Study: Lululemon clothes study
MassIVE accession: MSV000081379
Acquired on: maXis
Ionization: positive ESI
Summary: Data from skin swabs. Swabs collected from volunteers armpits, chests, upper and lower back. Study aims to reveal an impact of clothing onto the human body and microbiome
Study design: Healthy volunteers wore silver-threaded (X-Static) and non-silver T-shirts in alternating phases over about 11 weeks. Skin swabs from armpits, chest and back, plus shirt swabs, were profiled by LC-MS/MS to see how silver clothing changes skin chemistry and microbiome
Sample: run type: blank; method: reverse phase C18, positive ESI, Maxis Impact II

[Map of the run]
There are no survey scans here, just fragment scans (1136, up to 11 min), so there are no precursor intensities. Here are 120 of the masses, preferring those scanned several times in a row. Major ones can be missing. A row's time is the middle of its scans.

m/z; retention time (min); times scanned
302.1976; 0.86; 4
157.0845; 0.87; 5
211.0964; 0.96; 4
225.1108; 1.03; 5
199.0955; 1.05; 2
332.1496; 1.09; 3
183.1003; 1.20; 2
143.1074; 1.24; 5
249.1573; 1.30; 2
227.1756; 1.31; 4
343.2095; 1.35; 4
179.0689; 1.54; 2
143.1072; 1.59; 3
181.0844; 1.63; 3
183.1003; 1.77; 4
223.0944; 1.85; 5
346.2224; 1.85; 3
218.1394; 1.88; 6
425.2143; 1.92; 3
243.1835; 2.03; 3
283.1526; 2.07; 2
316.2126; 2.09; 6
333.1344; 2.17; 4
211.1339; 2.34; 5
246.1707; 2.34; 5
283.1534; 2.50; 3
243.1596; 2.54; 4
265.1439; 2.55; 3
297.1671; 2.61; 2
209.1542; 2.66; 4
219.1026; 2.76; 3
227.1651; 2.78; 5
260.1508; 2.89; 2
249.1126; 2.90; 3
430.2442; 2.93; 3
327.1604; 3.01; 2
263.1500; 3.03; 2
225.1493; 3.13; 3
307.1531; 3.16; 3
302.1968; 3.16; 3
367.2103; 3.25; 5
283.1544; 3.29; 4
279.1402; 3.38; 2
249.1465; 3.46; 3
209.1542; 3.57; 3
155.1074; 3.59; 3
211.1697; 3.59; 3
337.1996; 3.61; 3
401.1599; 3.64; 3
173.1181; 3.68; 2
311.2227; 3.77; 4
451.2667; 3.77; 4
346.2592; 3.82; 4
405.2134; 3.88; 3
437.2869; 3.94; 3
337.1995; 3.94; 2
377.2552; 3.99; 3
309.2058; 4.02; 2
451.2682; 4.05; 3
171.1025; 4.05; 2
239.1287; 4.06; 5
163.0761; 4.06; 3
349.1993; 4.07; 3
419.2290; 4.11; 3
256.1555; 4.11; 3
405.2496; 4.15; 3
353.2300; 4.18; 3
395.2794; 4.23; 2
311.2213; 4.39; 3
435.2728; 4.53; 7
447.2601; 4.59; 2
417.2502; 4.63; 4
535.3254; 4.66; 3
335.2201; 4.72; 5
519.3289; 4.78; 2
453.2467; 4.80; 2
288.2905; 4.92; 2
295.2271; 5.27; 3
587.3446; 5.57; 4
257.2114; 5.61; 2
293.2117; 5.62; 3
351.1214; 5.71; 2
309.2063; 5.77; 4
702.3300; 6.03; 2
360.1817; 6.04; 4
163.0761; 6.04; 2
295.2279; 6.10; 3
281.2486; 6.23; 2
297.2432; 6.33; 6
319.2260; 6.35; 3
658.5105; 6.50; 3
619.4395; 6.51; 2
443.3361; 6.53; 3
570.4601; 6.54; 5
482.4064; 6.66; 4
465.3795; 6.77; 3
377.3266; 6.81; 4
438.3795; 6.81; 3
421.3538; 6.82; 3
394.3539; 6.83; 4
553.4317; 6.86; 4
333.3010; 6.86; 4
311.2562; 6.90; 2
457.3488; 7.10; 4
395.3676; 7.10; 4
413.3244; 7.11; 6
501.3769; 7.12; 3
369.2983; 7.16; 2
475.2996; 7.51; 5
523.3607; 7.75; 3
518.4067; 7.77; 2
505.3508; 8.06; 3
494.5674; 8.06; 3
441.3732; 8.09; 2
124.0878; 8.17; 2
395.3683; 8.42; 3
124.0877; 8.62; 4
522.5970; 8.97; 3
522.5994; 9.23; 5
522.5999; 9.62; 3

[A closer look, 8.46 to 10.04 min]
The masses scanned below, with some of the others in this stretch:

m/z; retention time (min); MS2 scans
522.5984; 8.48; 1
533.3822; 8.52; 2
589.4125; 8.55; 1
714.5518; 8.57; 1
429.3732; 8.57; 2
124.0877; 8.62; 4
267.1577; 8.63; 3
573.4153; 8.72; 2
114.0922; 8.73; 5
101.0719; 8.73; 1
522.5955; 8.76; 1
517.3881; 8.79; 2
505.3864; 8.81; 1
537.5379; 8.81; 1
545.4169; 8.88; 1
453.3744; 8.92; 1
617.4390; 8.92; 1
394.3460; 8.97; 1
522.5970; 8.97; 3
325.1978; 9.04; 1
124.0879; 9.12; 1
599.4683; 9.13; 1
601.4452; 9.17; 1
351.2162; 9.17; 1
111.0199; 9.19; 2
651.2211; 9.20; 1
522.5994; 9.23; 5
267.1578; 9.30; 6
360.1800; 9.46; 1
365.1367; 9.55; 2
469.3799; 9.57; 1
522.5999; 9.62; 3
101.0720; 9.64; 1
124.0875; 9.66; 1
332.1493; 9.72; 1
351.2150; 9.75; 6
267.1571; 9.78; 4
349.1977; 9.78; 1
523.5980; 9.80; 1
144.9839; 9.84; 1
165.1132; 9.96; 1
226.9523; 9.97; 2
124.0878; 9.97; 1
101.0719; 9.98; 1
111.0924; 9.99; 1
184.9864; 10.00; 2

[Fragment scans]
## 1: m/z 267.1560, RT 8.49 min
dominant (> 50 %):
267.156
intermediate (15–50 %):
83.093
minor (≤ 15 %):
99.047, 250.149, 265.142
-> Ion formula probably C15H23O4+. This scan alone may not settle the call.

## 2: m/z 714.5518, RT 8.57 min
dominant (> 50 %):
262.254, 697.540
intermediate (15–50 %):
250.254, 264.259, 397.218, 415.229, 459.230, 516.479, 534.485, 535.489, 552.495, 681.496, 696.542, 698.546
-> Ion formula C40H76NO9+; adduct and structure open. Estimated probability 0.90.
Fragment ions:
250.254 = C17H32N+
262.254 = C18H32N+
415.229 = C21H35O8+
516.479 = C34H62NO2+ loss of C6H14O7
534.485 = C34H64NO3+ loss of C6H12O6
535.489 = C38H63O+
552.495 = C34H66NO4+ loss of C6H10O5
696.542 = C40H74NO8+ loss of H2O

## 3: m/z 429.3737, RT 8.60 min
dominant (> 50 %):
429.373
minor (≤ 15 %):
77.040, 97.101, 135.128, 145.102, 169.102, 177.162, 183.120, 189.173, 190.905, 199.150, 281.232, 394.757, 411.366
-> Ion formula probably C29H49O2+.

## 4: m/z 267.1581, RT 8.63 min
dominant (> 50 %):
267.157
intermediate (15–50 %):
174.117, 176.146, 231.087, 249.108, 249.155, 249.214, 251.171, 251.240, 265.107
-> Ion formula C15H23O4+; adduct and structure open. This scan alone may not settle the call. Much of the strong signal is not assigned to this ion.

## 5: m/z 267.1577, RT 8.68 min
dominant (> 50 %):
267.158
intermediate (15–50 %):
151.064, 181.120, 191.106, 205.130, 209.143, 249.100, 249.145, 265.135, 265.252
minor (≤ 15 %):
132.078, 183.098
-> Ion formula C15H23O4+; adduct and structure open. This scan alone may not settle the call.

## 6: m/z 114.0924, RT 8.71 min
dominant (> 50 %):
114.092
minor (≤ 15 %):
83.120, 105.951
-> Ion formula probably C6H12NO+. This scan alone may not settle the call.

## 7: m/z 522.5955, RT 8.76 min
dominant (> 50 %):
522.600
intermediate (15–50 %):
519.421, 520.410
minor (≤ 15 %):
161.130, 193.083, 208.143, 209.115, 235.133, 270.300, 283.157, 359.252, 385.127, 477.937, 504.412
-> Ion formula probably C36H76N+. This scan alone may not settle the call.

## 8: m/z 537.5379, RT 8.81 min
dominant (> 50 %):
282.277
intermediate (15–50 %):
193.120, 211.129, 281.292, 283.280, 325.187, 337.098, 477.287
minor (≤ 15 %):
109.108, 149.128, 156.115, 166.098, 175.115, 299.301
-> [M+H]+ of C34H68N2O2; a weak lead is N-[2-(hexadecanoylamino)ethyl]hexadecanamide, CCCCCCCCCCCCCCCC(=O)NCCNC(=O)CCCCCCCCCCCCCCC or something close to it. This scan alone may not settle the call. Estimated probability 0.58.
Fragment ions:
149.128 = C6H17N2O2+
193.120 = C12H17O2+
281.292 = C18H37N2+
282.277 = C18H36NO+

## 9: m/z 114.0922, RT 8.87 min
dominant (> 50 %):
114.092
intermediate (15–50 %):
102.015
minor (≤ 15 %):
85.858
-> Ion formula C6H12NO+; adduct and structure open. This scan alone may not settle the call.

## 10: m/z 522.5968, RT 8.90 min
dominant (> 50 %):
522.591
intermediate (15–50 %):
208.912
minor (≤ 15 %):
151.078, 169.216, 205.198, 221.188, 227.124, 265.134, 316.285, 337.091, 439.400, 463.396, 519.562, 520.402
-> Ion formula probably C36H76N+.

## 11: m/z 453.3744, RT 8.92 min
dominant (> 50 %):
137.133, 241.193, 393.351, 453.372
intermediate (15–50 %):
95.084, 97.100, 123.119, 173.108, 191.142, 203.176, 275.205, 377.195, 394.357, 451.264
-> Ion formula probably C31H49O2+. This scan alone may not settle the call.

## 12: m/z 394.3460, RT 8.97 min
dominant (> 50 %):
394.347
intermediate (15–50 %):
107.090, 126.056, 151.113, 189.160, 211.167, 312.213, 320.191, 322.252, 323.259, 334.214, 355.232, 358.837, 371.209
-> Ion formula probably C28H44N+. This scan alone may not settle the call. Much of the strong signal is not assigned to this ion.

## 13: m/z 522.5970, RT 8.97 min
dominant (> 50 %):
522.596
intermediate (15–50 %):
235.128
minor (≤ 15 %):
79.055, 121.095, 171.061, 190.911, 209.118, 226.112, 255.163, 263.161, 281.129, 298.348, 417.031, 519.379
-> Ion formula probably C36H76N+. This scan alone may not settle the call.

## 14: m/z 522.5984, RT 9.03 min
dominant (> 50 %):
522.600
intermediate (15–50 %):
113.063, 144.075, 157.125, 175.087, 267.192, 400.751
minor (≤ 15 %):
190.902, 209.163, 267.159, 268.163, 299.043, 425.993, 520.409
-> Ion formula probably C36H76N+. This scan alone may not settle the call. Much of the strong signal is not assigned to this ion.

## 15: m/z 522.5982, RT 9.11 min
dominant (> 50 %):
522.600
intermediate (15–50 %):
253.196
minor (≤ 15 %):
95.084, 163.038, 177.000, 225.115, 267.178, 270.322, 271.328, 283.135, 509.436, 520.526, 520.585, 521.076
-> Ion formula probably C36H76N+. This scan alone may not settle the call.

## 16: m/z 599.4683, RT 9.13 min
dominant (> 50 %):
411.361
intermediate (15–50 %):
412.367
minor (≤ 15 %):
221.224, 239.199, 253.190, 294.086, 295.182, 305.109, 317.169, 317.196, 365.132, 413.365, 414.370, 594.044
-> Ion formula probably C38H63O5+. This scan alone may not settle the call. Estimated probability 0.72.
Fragment ions:
221.224 = C16H29+
239.199 = C15H27O2+
411.361 = C29H47O+ loss of C9H16O4
413.365 = C25H49O4+ loss of C13H14O
Candidates for C38H62O5 [M+H]+, with the chance of each:
CCC(CCC(C)C1CCC2C3C(=O)C=C4CC(OC(=O)CCCCCCCC(=O)O)CCC4(C)C3CCC12C)C(C)C (in silico) (0.10)
something else (0.90)

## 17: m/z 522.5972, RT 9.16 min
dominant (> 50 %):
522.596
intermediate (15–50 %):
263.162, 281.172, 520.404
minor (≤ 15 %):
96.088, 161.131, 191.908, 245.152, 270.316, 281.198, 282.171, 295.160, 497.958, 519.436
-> Ion formula probably C36H76N+. This scan alone may not settle the call. Much of the strong signal is not assigned to this ion.

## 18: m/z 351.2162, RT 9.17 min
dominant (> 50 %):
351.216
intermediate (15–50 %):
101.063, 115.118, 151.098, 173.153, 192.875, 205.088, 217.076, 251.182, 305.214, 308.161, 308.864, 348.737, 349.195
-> Ion formula probably C20H31O5+.

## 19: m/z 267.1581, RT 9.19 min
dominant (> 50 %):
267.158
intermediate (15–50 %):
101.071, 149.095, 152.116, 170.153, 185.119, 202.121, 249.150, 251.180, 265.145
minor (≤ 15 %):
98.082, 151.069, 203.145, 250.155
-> Ion formula probably C15H23O4+. This scan alone may not settle the call.

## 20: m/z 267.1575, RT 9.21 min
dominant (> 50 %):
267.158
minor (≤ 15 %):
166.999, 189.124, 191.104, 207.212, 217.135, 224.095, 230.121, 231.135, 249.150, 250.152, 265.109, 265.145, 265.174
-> Ion formula probably C15H23O4+. This scan alone may not settle the call.

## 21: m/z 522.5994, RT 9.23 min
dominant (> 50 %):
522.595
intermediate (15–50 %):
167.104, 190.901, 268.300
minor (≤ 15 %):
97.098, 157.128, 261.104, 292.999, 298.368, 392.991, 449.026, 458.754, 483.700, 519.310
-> Ion formula probably C36H76N+. This scan alone may not settle the call. Much of the strong signal is not assigned to this ion.

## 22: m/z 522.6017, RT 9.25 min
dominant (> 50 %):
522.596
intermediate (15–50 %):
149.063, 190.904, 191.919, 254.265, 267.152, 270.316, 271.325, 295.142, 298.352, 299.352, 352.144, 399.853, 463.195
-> Ion formula probably C36H76N+. This scan alone may not settle the call. Much of the strong signal is not assigned to this ion.

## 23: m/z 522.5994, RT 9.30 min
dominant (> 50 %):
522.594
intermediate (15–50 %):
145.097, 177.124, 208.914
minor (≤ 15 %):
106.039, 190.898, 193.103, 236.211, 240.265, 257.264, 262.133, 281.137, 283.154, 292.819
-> Ion formula probably C36H76N+. This scan alone may not settle the call. Much of the strong signal is not assigned to this ion.

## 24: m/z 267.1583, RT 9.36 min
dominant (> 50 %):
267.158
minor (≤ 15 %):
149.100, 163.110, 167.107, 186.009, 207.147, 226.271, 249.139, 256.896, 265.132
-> Ion formula probably C15H23O4+. This scan alone may not settle the call.

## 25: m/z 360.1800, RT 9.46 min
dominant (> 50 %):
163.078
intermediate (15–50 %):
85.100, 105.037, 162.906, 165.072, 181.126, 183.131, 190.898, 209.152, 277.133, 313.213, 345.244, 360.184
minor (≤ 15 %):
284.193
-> Ion formula probably C20H26NO5+. This scan alone may not settle the call. Much of the strong signal is not assigned to this ion.

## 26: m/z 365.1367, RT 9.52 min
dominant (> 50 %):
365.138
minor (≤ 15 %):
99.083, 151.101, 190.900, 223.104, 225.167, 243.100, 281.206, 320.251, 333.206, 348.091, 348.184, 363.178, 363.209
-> Ion formula probably C20H22NaO5+. Another ion of the same compound would help confirm this.

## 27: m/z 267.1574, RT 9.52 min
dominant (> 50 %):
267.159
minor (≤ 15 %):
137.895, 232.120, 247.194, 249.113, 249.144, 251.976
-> Ion formula probably C15H23O4+. This scan alone may not settle the call.

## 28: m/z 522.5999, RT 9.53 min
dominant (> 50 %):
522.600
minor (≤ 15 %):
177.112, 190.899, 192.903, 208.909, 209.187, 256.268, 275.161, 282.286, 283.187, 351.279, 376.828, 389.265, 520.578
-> Ion formula probably C36H76N+. This scan alone may not settle the call.

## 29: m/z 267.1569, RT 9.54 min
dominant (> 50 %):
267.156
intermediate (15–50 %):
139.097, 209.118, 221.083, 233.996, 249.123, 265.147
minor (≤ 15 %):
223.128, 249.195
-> Ion formula probably C13H24NaO4+. This scan alone may not settle the call.

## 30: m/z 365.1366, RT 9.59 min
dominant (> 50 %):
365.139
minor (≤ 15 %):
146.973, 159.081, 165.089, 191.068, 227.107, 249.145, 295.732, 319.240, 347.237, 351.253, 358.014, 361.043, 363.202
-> Ion formula probably C20H22NaO5+. Another ion of the same compound would help confirm this.

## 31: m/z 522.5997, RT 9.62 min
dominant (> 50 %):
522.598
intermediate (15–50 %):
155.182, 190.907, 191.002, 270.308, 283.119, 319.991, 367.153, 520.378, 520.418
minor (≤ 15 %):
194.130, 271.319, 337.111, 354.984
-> Ion formula probably C36H76N+. This scan alone may not settle the call. Much of the strong signal is not assigned to this ion.

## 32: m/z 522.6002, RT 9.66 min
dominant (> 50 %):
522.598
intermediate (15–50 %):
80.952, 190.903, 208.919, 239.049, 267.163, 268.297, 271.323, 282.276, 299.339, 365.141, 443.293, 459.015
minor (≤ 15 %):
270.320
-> Ion formula probably C36H76N+. This scan alone may not settle the call. Much of the strong signal is not assigned to this ion.

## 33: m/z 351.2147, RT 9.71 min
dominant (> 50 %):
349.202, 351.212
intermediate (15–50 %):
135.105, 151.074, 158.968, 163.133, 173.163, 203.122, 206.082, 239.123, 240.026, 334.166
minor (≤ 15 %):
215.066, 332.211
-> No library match. Formula: undetermined. Low-mass fragments fit 163.133 C8H19O3+.

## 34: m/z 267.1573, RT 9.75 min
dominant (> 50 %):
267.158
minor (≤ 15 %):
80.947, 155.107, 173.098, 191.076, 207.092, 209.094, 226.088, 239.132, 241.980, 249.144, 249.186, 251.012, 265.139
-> Ion formula probably C13H24NaO4+. This scan alone may not settle the call.

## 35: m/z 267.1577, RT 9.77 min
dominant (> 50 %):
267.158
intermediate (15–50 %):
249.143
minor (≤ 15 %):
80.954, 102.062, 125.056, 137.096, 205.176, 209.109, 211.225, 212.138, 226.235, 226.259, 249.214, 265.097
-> Ion formula probably C13H24NaO4+. This scan alone may not settle the call.

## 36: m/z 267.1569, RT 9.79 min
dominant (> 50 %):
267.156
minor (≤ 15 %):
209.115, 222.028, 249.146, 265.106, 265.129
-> Ion formula probably C13H24NaO4+. This scan alone may not settle the call.

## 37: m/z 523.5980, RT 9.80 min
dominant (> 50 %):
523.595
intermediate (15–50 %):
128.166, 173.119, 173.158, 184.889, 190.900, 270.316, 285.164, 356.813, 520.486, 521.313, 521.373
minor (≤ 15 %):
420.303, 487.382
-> Ion formula probably C36H76N+. The selected precursor is its M+1 isotope peak.

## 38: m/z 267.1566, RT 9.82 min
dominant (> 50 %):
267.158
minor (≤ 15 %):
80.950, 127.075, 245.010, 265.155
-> Ion formula probably C13H24NaO4+. This scan alone may not settle the call.

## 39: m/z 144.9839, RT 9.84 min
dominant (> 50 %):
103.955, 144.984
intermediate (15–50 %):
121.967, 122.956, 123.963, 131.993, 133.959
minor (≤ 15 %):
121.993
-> Ion formula probably C5H2N2NaS+. This scan alone may not settle the call. Much of the strong signal is not assigned to this ion.

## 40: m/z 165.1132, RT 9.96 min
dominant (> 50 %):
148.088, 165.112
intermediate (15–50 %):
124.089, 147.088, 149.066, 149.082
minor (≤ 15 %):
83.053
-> Ion formula probably C8H13N4+. Estimated probability 0.71.
Fragment ions:
148.088 = C8H10N3+ loss of NH3
149.082 = C7H9N4+ loss of CH4
165.112 = C8H13N4+ precursor

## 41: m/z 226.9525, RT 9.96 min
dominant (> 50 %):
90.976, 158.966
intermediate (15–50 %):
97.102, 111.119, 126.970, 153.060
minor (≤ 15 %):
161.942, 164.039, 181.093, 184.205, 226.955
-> Likely salt cluster ion. This scan alone may not settle the call. Estimated probability 0.95.

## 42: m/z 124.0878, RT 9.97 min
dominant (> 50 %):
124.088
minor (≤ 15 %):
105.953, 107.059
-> Ion formula C6H10N3+; adduct and structure open. This scan alone may not settle the call.

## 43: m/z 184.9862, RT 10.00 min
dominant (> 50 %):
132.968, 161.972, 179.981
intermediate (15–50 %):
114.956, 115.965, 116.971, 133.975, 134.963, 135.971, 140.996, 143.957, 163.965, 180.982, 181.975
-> Likely inorganic or metal-containing ion. Estimated probability 0.80.

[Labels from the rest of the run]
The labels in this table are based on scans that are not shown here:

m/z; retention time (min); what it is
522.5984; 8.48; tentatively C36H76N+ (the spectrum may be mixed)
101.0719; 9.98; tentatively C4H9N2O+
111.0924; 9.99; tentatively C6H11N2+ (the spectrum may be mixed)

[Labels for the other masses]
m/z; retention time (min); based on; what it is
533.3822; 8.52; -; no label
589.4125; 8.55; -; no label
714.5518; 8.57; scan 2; C40H76NO9+
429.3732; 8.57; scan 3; tentatively C29H49O2+
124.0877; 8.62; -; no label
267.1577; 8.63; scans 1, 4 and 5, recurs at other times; tentatively C15H23O4+ (perhaps background, or a peak's tail)
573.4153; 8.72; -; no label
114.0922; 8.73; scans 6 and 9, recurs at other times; tentatively C6H12NO+ (perhaps background, or a peak's tail)
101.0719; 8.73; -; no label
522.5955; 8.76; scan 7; tentatively C36H76N+
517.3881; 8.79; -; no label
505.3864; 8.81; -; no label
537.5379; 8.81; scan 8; tentatively N-[2-(hexadecanoylamino)ethyl]hexadecanamide or an isomer, C34H68N2O2 [M+H]+, usually a lab contaminant
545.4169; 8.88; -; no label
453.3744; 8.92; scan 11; tentatively C31H49O2+
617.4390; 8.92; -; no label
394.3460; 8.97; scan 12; tentatively C28H44N+ (the spectrum may be mixed)
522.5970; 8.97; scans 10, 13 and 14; tentatively C36H76N+
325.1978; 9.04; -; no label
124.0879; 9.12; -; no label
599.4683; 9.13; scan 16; tentatively C38H63O5+
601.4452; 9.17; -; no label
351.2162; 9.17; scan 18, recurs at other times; tentatively C20H31O5+ (perhaps background, or a peak's tail)
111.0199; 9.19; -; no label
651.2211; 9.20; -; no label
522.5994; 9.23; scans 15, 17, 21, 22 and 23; tentatively C36H76N+
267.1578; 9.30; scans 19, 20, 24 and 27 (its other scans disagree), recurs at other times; tentatively C15H23O4+ (perhaps background, or a peak's tail)
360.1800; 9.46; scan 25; tentatively C20H26NO5+ (the spectrum may be mixed)
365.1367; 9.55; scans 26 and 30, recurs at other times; tentatively C20H22NaO5+ (perhaps background, or a peak's tail)
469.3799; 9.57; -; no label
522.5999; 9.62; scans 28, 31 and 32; tentatively C36H76N+
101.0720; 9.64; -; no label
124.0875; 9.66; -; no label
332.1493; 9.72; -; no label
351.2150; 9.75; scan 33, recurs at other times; no label (perhaps background, or a peak's tail)
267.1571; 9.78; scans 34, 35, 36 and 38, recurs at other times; tentatively C13H24NaO4+ (perhaps background, or a peak's tail)
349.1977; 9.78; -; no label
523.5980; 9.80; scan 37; perhaps an isotope peak of C36H76N+
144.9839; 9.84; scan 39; tentatively C5H2N2NaS+ (the spectrum may be mixed)
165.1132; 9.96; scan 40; tentatively C8H13N4+
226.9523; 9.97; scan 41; probably a salt cluster ion
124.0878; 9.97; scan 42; probably C6H10N3+
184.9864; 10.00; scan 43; probably an inorganic or metal-containing ion